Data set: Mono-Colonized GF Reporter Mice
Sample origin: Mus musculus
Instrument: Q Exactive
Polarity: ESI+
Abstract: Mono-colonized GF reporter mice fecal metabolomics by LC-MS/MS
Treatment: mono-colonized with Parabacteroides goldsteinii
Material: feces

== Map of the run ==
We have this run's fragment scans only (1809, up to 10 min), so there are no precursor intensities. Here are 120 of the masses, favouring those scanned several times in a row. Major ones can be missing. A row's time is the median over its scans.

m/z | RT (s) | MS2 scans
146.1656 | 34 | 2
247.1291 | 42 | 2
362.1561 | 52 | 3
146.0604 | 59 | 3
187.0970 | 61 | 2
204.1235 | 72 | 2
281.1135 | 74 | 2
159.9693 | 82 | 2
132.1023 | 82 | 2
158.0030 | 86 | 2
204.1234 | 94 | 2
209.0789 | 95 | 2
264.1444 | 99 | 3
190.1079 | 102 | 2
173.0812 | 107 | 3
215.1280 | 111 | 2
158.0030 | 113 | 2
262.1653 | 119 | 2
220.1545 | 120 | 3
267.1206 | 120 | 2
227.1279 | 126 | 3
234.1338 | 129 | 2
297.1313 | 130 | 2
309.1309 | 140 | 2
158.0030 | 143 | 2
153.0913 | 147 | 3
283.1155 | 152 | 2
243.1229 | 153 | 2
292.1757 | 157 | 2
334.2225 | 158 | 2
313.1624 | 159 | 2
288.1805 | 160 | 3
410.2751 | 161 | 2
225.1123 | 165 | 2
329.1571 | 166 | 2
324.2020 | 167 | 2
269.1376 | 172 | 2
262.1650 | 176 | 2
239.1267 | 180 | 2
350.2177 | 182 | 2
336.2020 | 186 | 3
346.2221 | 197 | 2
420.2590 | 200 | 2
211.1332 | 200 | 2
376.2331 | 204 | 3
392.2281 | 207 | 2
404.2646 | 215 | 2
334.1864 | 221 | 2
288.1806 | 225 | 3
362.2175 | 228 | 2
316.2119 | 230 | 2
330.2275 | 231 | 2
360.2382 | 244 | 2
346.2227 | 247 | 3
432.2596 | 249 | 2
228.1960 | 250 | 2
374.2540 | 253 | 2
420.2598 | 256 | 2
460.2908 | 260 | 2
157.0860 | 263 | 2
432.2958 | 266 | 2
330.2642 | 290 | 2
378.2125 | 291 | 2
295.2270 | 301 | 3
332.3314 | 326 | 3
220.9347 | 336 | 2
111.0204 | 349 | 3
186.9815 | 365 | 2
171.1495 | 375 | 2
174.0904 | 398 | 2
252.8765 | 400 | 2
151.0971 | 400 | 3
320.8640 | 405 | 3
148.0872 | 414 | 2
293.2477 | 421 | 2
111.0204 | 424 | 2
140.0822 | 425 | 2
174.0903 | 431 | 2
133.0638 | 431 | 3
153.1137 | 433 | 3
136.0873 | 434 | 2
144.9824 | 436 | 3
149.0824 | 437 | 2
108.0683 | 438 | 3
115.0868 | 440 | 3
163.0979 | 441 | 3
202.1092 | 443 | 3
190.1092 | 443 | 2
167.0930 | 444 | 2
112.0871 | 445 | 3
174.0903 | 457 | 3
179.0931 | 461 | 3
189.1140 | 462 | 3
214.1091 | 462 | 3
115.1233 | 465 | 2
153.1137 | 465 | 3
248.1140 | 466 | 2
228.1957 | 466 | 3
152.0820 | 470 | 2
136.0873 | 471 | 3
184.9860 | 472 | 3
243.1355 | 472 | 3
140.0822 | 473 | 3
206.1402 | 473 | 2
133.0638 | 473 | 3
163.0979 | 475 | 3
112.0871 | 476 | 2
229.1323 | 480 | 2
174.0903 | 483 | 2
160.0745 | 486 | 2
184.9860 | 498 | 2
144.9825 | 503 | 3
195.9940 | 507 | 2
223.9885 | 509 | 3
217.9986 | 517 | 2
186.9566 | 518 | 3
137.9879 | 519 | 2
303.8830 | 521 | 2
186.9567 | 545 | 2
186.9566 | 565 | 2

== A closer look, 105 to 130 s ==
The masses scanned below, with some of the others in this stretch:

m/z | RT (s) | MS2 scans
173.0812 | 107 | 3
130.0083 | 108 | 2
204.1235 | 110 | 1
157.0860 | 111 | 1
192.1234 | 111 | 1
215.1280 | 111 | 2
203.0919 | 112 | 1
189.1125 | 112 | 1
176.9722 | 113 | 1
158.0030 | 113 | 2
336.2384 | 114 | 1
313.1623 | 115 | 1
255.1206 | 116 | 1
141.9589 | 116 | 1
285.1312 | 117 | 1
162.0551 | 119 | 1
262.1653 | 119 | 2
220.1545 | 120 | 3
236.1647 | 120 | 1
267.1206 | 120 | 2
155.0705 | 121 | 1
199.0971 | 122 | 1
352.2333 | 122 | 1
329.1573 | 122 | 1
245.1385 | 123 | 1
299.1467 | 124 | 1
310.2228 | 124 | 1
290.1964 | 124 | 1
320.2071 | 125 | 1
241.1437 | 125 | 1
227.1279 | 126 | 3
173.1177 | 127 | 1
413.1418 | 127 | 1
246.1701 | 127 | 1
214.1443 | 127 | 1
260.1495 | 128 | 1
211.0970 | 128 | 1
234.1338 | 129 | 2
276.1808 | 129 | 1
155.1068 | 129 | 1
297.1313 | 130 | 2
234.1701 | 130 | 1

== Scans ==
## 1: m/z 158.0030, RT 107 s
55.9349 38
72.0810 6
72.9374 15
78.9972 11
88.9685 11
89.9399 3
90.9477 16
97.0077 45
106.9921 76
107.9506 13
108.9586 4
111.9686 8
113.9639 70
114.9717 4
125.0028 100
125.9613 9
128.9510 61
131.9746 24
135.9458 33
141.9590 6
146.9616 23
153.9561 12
Reads as iron adduct ion (FeC5H10O2+). This scan alone may not settle the call.

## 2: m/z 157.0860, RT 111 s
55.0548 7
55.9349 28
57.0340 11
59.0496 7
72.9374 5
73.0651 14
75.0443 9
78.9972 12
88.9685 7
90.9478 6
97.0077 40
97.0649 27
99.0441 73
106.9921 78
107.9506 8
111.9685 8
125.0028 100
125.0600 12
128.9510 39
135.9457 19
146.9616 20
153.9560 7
Best ion formula, uncertain: C8H13O3+. Some main peaks are unassigned, so the spectrum may be mixed.

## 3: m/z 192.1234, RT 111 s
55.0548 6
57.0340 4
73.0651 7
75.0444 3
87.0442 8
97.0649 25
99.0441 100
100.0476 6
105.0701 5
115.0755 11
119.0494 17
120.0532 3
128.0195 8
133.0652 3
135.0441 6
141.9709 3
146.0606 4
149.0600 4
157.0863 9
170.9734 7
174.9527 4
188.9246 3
Ion C8H18NO4+, likely [M+NH4]+ of C8H14O4; structure open.
Peak formulas, by exact mass:
- m/z 55.0548 C4H7+
- m/z 57.0340 C3H5O+
- m/z 73.0651 C4H9O+
- m/z 87.0442 C4H7O2+
- m/z 97.0649 C6H9O+
- m/z 99.0441 C5H7O2+
- m/z 115.0755 C6H11O2+ loss of C2H7NO2
- m/z 157.0863 C8H13O3+ loss of H2O + NH3

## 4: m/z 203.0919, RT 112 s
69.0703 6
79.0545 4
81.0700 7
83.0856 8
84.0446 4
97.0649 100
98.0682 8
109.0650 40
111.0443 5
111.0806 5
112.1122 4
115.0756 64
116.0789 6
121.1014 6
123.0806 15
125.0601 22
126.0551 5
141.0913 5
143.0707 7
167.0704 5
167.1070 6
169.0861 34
Best ion formula, uncertain: C9H15O5+. This ion alone may not settle the call.
Peak formulas, by exact mass:
- m/z 69.0703 C5H9+
- m/z 79.0545 C6H7+
- m/z 81.0700 C6H9+
- m/z 83.0856 C6H11+
- m/z 97.0649 C6H9O+
- m/z 109.0650 C7H9O+ loss of C2H6O4
- m/z 111.0443 C6H7O2+ loss of C3H8O3
- m/z 111.0806 C7H11O+ loss of C2H4O4
- m/z 115.0756 C6H11O2+ loss of C3H4O3
- m/z 125.0601 C7H9O2+ loss of C2H6O3
- m/z 141.0913 C8H13O2+ loss of CH2O3
- m/z 143.0707 C7H11O3+ loss of C2H4O2
- m/z 167.0704 C9H11O3+ loss of 2 H2O

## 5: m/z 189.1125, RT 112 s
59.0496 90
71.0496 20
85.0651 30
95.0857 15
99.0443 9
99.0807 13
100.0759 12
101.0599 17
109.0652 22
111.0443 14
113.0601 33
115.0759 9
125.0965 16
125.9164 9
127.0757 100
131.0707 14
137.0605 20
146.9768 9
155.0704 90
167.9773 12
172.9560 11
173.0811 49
The ion is C9H17O4+. This scan alone may not settle the call.
Peak formulas, by exact mass:
- m/z 59.0496 C3H7O+
- m/z 71.0496 C4H7O+
- m/z 85.0651 C5H9O+
- m/z 95.0857 C7H11+ loss of C2H6O4
- m/z 99.0443 C5H7O2+ loss of C4H10O2
- m/z 99.0807 C6H11O+ loss of C3H6O3
- m/z 101.0599 C5H9O2+ loss of C4H8O2
- m/z 109.0652 C7H9O+
- m/z 111.0443 C6H7O2+
- m/z 113.0601 C6H9O2+ loss of C3H8O2
- m/z 115.0759 C6H11O2+ loss of C3H6O2
- m/z 125.0965 C8H13O+ loss of CH2O2 + H2O
- m/z 127.0757 C7H11O2+ loss of C2H6O2
- m/z 131.0707 C6H11O3+ loss of C3H6O
- m/z 137.0605 C8H9O2+
- m/z 155.0704 C8H11O3+
- m/z 173.0811 C8H13O4+ loss of CH4

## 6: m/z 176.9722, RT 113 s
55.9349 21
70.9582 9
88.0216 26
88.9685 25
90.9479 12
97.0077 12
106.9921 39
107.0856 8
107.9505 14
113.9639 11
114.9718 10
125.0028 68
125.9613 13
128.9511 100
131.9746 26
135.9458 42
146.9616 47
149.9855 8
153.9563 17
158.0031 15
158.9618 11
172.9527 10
Reads as inorganic or metal-containing ion.

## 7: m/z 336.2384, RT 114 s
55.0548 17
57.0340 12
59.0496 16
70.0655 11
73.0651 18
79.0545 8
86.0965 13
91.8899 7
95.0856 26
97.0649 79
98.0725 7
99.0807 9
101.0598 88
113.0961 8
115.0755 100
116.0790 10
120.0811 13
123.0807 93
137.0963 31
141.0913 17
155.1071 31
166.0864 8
Ion C16H34NO6+, likely [M+NH4]+ of C16H30O6; structure open.
Peak formulas, by exact mass:
- m/z 55.0548 C4H7+
- m/z 57.0340 C3H5O+
- m/z 59.0496 C3H7O+
- m/z 73.0651 C4H9O+
- m/z 79.0545 C6H7+
- m/z 95.0856 C7H11+
- m/z 97.0649 C6H9O+
- m/z 99.0807 C6H11O+
- m/z 101.0598 C5H9O2+
- m/z 113.0961 C7H13O+
- m/z 115.0755 C6H11O2+
- m/z 137.0963 C9H13O+
- m/z 141.0913 C8H13O2+
- m/z 155.1071 C9H15O2+
- m/z 166.0864 C9H12NO2+

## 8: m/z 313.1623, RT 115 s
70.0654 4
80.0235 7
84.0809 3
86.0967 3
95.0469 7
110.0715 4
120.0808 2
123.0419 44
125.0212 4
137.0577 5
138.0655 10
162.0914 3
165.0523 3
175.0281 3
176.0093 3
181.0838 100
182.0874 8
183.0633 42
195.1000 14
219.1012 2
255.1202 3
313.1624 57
Ion C14H26NaO6+, likely [M+Na]+ of C14H26O6; structure open.
Peak formulas, by exact mass:
- m/z 95.0469 C4H8NaO+
- m/z 123.0419 C5H8NaO2+
- m/z 137.0577 C6H10NaO2+
- m/z 181.0838 C8H14NaO3+
- m/z 183.0633 C7H12NaO4+
- m/z 195.1000 C9H16NaO3+
- m/z 313.1624 C14H26NaO6+ (precursor)

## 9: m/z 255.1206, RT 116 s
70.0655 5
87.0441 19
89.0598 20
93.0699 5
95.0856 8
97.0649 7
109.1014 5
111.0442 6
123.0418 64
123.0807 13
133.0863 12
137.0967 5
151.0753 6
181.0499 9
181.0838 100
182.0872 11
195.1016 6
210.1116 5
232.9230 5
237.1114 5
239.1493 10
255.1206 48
Best ion formula, uncertain: C11H20NaO5+.
Peak formulas, by exact mass:
- m/z 87.0441 C4H7O2+
- m/z 89.0598 C4H9O2+
- m/z 93.0699 C7H9+
- m/z 95.0856 C7H11+
- m/z 97.0649 C6H9O+
- m/z 109.1014 C8H13+
- m/z 111.0442 C6H7O2+
- m/z 123.0418 C5H8NaO2+
- m/z 133.0863 C6H13O3+
- m/z 137.0967 C9H13O+
- m/z 151.0753 C9H11O2+
- m/z 181.0838 C8H14NaO3+ loss of C3H6O2
- m/z 195.1016 C11H15O3+
- m/z 255.1206 C11H20NaO5+ (precursor)

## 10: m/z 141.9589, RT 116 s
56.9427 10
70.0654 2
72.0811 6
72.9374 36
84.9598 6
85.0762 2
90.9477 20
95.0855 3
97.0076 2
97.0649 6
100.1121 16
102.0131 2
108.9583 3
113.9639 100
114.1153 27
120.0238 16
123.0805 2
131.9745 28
Reads as inorganic or metal-containing ion.

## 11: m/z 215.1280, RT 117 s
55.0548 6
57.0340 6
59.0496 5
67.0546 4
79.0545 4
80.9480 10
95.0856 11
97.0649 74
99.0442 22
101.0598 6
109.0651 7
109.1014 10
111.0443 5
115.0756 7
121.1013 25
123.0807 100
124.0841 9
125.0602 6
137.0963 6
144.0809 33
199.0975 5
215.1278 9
Ion C11H19O4+, likely [M+H]+ of C11H18O4; structure open.
Peak formulas, by exact mass:
- m/z 55.0548 C4H7+
- m/z 57.0340 C3H5O+
- m/z 59.0496 C3H7O+
- m/z 67.0546 C5H7+
- m/z 79.0545 C6H7+
- m/z 95.0856 C7H11+
- m/z 97.0649 C6H9O+
- m/z 99.0442 C5H7O2+
- m/z 101.0598 C5H9O2+
- m/z 109.0651 C7H9O+
- m/z 109.1014 C8H13+
- m/z 111.0443 C6H7O2+
- m/z 115.0756 C6H11O2+
- m/z 125.0602 C7H9O2+ loss of C4H10O2
- m/z 137.0963 C9H13O+ loss of C2H6O3
- m/z 199.0975 C10H15O4+ loss of CH4
- m/z 215.1278 C11H19O4+ (precursor)

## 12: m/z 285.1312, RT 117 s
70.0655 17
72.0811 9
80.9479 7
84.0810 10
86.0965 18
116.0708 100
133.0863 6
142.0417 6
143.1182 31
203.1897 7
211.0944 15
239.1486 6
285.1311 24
Low-mass fragments fit 143.1182 C7H15N2O+, 133.0863 C6H13O3+, 116.0708 C5H10NO2+, 86.0965 C5H12N+, 84.0810 C5H10N+, 72.0811 C4H10N+, 70.0655 C4H8N+. Formula candidates: C10H17N6O4+, score 0.29.

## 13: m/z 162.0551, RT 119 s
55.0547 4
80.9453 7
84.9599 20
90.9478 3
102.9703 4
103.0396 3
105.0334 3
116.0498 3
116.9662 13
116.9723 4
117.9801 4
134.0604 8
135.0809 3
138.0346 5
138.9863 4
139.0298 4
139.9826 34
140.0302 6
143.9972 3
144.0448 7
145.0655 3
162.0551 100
Best ion formula, uncertain: C9H8NO2+.

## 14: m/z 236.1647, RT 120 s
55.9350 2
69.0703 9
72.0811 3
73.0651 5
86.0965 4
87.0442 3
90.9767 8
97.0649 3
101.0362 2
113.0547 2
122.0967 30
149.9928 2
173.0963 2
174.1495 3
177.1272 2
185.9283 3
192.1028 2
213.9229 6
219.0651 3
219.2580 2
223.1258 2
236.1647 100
The ion is C14H22NO2+.
Peak formulas, by exact mass:
- m/z 69.0703 C5H9+
- m/z 72.0811 C4H10N+
- m/z 73.0651 C4H9O+
- m/z 86.0965 C5H12N+
- m/z 87.0442 C4H7O2+
- m/z 97.0649 C6H9O+
- m/z 122.0967 C8H12N+
- m/z 173.0963 C12H13O+
- m/z 177.1272 C12H17O+ loss of C2H5NO
- m/z 192.1028 C11H14NO2+ loss of C3H8
- m/z 236.1647 C14H22NO2+ (precursor)
Chance of each structure for C14H22NO2 [M]+:
- 6-(2,4,6-trimethylpyridin-1-ium-1-yl)hexanoic acid, Cc1cc(C)[n+](CCCCCC(=O)O)c(C)c1 (0.27)
- something else (0.73)

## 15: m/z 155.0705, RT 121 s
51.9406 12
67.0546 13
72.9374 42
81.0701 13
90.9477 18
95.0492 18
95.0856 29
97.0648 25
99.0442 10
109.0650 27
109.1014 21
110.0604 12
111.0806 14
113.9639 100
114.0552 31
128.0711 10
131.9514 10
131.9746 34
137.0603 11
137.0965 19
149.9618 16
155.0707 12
Best ion formula, uncertain: C8H11O3+. Some main peaks are unassigned, so the spectrum may be mixed.

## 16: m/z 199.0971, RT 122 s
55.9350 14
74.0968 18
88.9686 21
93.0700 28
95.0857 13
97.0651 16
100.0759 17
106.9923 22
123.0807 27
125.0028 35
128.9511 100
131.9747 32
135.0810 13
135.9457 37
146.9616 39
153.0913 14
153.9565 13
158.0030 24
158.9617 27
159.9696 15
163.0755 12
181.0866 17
The ion is C10H15O4+. This scan alone may not settle the call. Some main peaks are unassigned, so the spectrum may be mixed.

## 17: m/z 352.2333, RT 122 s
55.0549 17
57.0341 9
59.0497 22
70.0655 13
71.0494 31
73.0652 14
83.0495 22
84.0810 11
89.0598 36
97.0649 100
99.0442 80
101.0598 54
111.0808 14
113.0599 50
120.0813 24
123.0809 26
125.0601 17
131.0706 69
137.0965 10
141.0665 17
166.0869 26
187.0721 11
The ion is C16H34NO7+.
Peak formulas, by exact mass:
- m/z 55.0549 C4H7+
- m/z 57.0341 C3H5O+
- m/z 59.0497 C3H7O+
- m/z 71.0494 C4H7O+
- m/z 73.0652 C4H9O+
- m/z 83.0495 C5H7O+
- m/z 89.0598 C4H9O2+
- m/z 97.0649 C6H9O+
- m/z 99.0442 C5H7O2+
- m/z 101.0598 C5H9O2+
- m/z 111.0808 C7H11O+
- m/z 113.0599 C6H9O2+
- m/z 125.0601 C7H9O2+
- m/z 131.0706 C6H11O3+
- m/z 137.0965 C9H13O+
- m/z 166.0869 C9H12NO2+

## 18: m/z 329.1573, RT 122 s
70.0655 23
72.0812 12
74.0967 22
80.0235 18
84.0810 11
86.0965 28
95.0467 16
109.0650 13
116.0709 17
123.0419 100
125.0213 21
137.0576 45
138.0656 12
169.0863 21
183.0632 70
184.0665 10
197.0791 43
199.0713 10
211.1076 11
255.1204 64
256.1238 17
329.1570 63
Low-mass fragments fit 116.0709 C5H10NO2+, 109.0650 C7H9O+, 86.0965 C5H12N+, 84.0810 C5H10N+, 74.0967 C4H12N+, 72.0812 C4H10N+, 70.0655 C4H8N+.

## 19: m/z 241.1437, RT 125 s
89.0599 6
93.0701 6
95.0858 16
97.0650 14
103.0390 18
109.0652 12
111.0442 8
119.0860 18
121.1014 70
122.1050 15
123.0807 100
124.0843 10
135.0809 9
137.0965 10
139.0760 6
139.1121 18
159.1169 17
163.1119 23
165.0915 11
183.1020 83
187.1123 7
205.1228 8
Ion C13H21O4+, likely [M+H]+ of C13H20O4; structure open.
Peak formulas, by exact mass:
- m/z 89.0599 C4H9O2+
- m/z 93.0701 C7H9+
- m/z 95.0858 C7H11+
- m/z 97.0650 C6H9O+
- m/z 103.0390 C4H7O3+
- m/z 109.0652 C7H9O+
- m/z 111.0442 C6H7O2+
- m/z 119.0860 C9H11+
- m/z 135.0809 C9H11O+
- m/z 137.0965 C9H13O+
- m/z 139.0760 C8H11O2+
- m/z 139.1121 C9H15O+
- m/z 159.1169 C12H15+
- m/z 163.1119 C11H15O+ loss of C2H6O3
- m/z 165.0915 C10H13O2+ loss of C3H8O2
- m/z 183.1020 C10H15O3+ loss of C3H6O
- m/z 187.1123 C13H15O+ loss of 3 H2O
- m/z 205.1228 C13H17O2+ loss of 2 H2O

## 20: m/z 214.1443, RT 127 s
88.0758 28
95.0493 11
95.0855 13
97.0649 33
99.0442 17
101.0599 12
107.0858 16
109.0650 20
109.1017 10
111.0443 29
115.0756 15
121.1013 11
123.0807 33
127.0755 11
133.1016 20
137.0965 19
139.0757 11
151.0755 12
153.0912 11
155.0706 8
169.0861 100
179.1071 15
The ion is C11H20NO3+.
Peak formulas, by exact mass:
- m/z 95.0493 C6H7O+
- m/z 95.0855 C7H11+
- m/z 97.0649 C6H9O+
- m/z 99.0442 C5H7O2+
- m/z 101.0599 C5H9O2+
- m/z 107.0858 C8H11+
- m/z 109.0650 C7H9O+
- m/z 109.1017 C8H13+
- m/z 111.0443 C6H7O2+
- m/z 115.0756 C6H11O2+ loss of C5H9NO
- m/z 127.0755 C7H11O2+ loss of C4H9NO
- m/z 133.1016 C10H13+
- m/z 137.0965 C9H13O+ loss of C2H7NO2
- m/z 139.0757 C8H11O2+ loss of C3H9NO
- m/z 151.0755 C9H11O2+
- m/z 153.0912 C9H13O2+ loss of C2H7NO
- m/z 155.0706 C8H11O3+ loss of C3H9N
- m/z 169.0861 C9H13O3+ loss of C2H7N
- m/z 179.1071 C11H15O2+ loss of H2O + NH3

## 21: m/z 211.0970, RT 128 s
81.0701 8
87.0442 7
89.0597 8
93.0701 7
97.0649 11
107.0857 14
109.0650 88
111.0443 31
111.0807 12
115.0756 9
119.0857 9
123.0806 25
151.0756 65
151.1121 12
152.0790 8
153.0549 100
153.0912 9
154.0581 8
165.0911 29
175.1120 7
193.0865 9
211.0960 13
Ion C11H15O4+, likely [M+H]+ of C11H14O4; structure open.
Peak formulas, by exact mass:
- m/z 81.0701 C6H9+
- m/z 87.0442 C4H7O2+
- m/z 89.0597 C4H9O2+
- m/z 93.0701 C7H9+
- m/z 97.0649 C6H9O+
- m/z 107.0857 C8H11+
- m/z 109.0650 C7H9O+
- m/z 111.0443 C6H7O2+
- m/z 111.0807 C7H11O+
- m/z 115.0756 C6H11O2+ loss of C5H4O2
- m/z 119.0857 C9H11+ loss of C2H4O4
- m/z 151.0756 C9H11O2+ loss of C2H4O2
- m/z 153.0549 C8H9O3+ loss of C3H6O
- m/z 153.0912 C9H13O2+ loss of C2H2O2
- m/z 165.0911 C10H13O2+ loss of CH2O2
- m/z 193.0865 C11H13O3+ loss of H2O
- m/z 211.0960 C11H15O4+ (precursor)

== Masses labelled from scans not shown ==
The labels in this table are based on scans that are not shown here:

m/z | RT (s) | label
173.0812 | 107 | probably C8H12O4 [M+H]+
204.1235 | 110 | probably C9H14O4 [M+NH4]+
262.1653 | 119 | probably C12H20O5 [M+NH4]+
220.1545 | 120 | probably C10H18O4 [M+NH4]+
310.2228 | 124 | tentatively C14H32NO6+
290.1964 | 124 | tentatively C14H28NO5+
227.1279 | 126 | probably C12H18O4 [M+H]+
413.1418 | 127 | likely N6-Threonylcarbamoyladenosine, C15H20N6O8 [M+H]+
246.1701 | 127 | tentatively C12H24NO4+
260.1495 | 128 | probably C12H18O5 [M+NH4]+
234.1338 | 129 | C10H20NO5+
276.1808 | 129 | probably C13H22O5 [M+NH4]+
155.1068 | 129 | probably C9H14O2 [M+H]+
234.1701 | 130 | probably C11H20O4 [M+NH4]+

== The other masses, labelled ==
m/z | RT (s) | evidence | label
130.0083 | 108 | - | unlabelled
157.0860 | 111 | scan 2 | tentatively C8H13O3+ (the spectrum may be mixed)
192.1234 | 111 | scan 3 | probably C8H14O4 [M+NH4]+
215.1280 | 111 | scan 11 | probably C11H18O4 [M+H]+
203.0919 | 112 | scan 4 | tentatively C9H15O5+
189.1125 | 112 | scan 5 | probably C9H17O4+
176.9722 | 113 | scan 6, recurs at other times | probably an inorganic or metal-containing ion (perhaps background, or a peak's tail)
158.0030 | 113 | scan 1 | probably an iron adduct ion
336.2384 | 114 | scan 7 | probably C16H30O6 [M+NH4]+
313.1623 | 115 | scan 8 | probably C14H26O6 [M+Na]+
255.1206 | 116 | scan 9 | tentatively C11H20NaO5+
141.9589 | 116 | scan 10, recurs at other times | probably an inorganic or metal-containing ion (perhaps background, or a peak's tail)
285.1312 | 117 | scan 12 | unlabelled
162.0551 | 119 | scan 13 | tentatively C9H8NO2+
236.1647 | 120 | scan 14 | C14H22NO2+
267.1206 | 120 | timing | probably [M+Na]+ of the molecule that gives 262.1653 (C12H20O5)
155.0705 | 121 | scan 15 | tentatively C8H11O3+ (the spectrum may be mixed)
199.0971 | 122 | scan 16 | probably C10H15O4+ (the spectrum may be mixed)
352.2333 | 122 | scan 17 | C16H34NO7+
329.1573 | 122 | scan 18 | unlabelled
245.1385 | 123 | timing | probably [M+H]+ of the molecule that gives 262.1653 (C12H20O5)
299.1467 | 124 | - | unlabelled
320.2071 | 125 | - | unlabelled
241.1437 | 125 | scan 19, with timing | probably [M+H-H2O]+ of the molecule that gives 276.1808 (C13H22O5)
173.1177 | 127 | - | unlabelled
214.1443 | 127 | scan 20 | C11H20NO3+
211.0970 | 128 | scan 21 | probably C11H14O4 [M+H]+
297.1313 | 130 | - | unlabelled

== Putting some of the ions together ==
- At 119 s, 3 masses probably come from one molecule, C12H20O5: 262.1653 [M+NH4]+, 245.1385 [M+H]+ and 267.1206 [M+Na]+.
- At 129 s, 2 masses probably come from one molecule, C13H22O5: 276.1808 [M+NH4]+ and 241.1437 [M+H-H2O]+.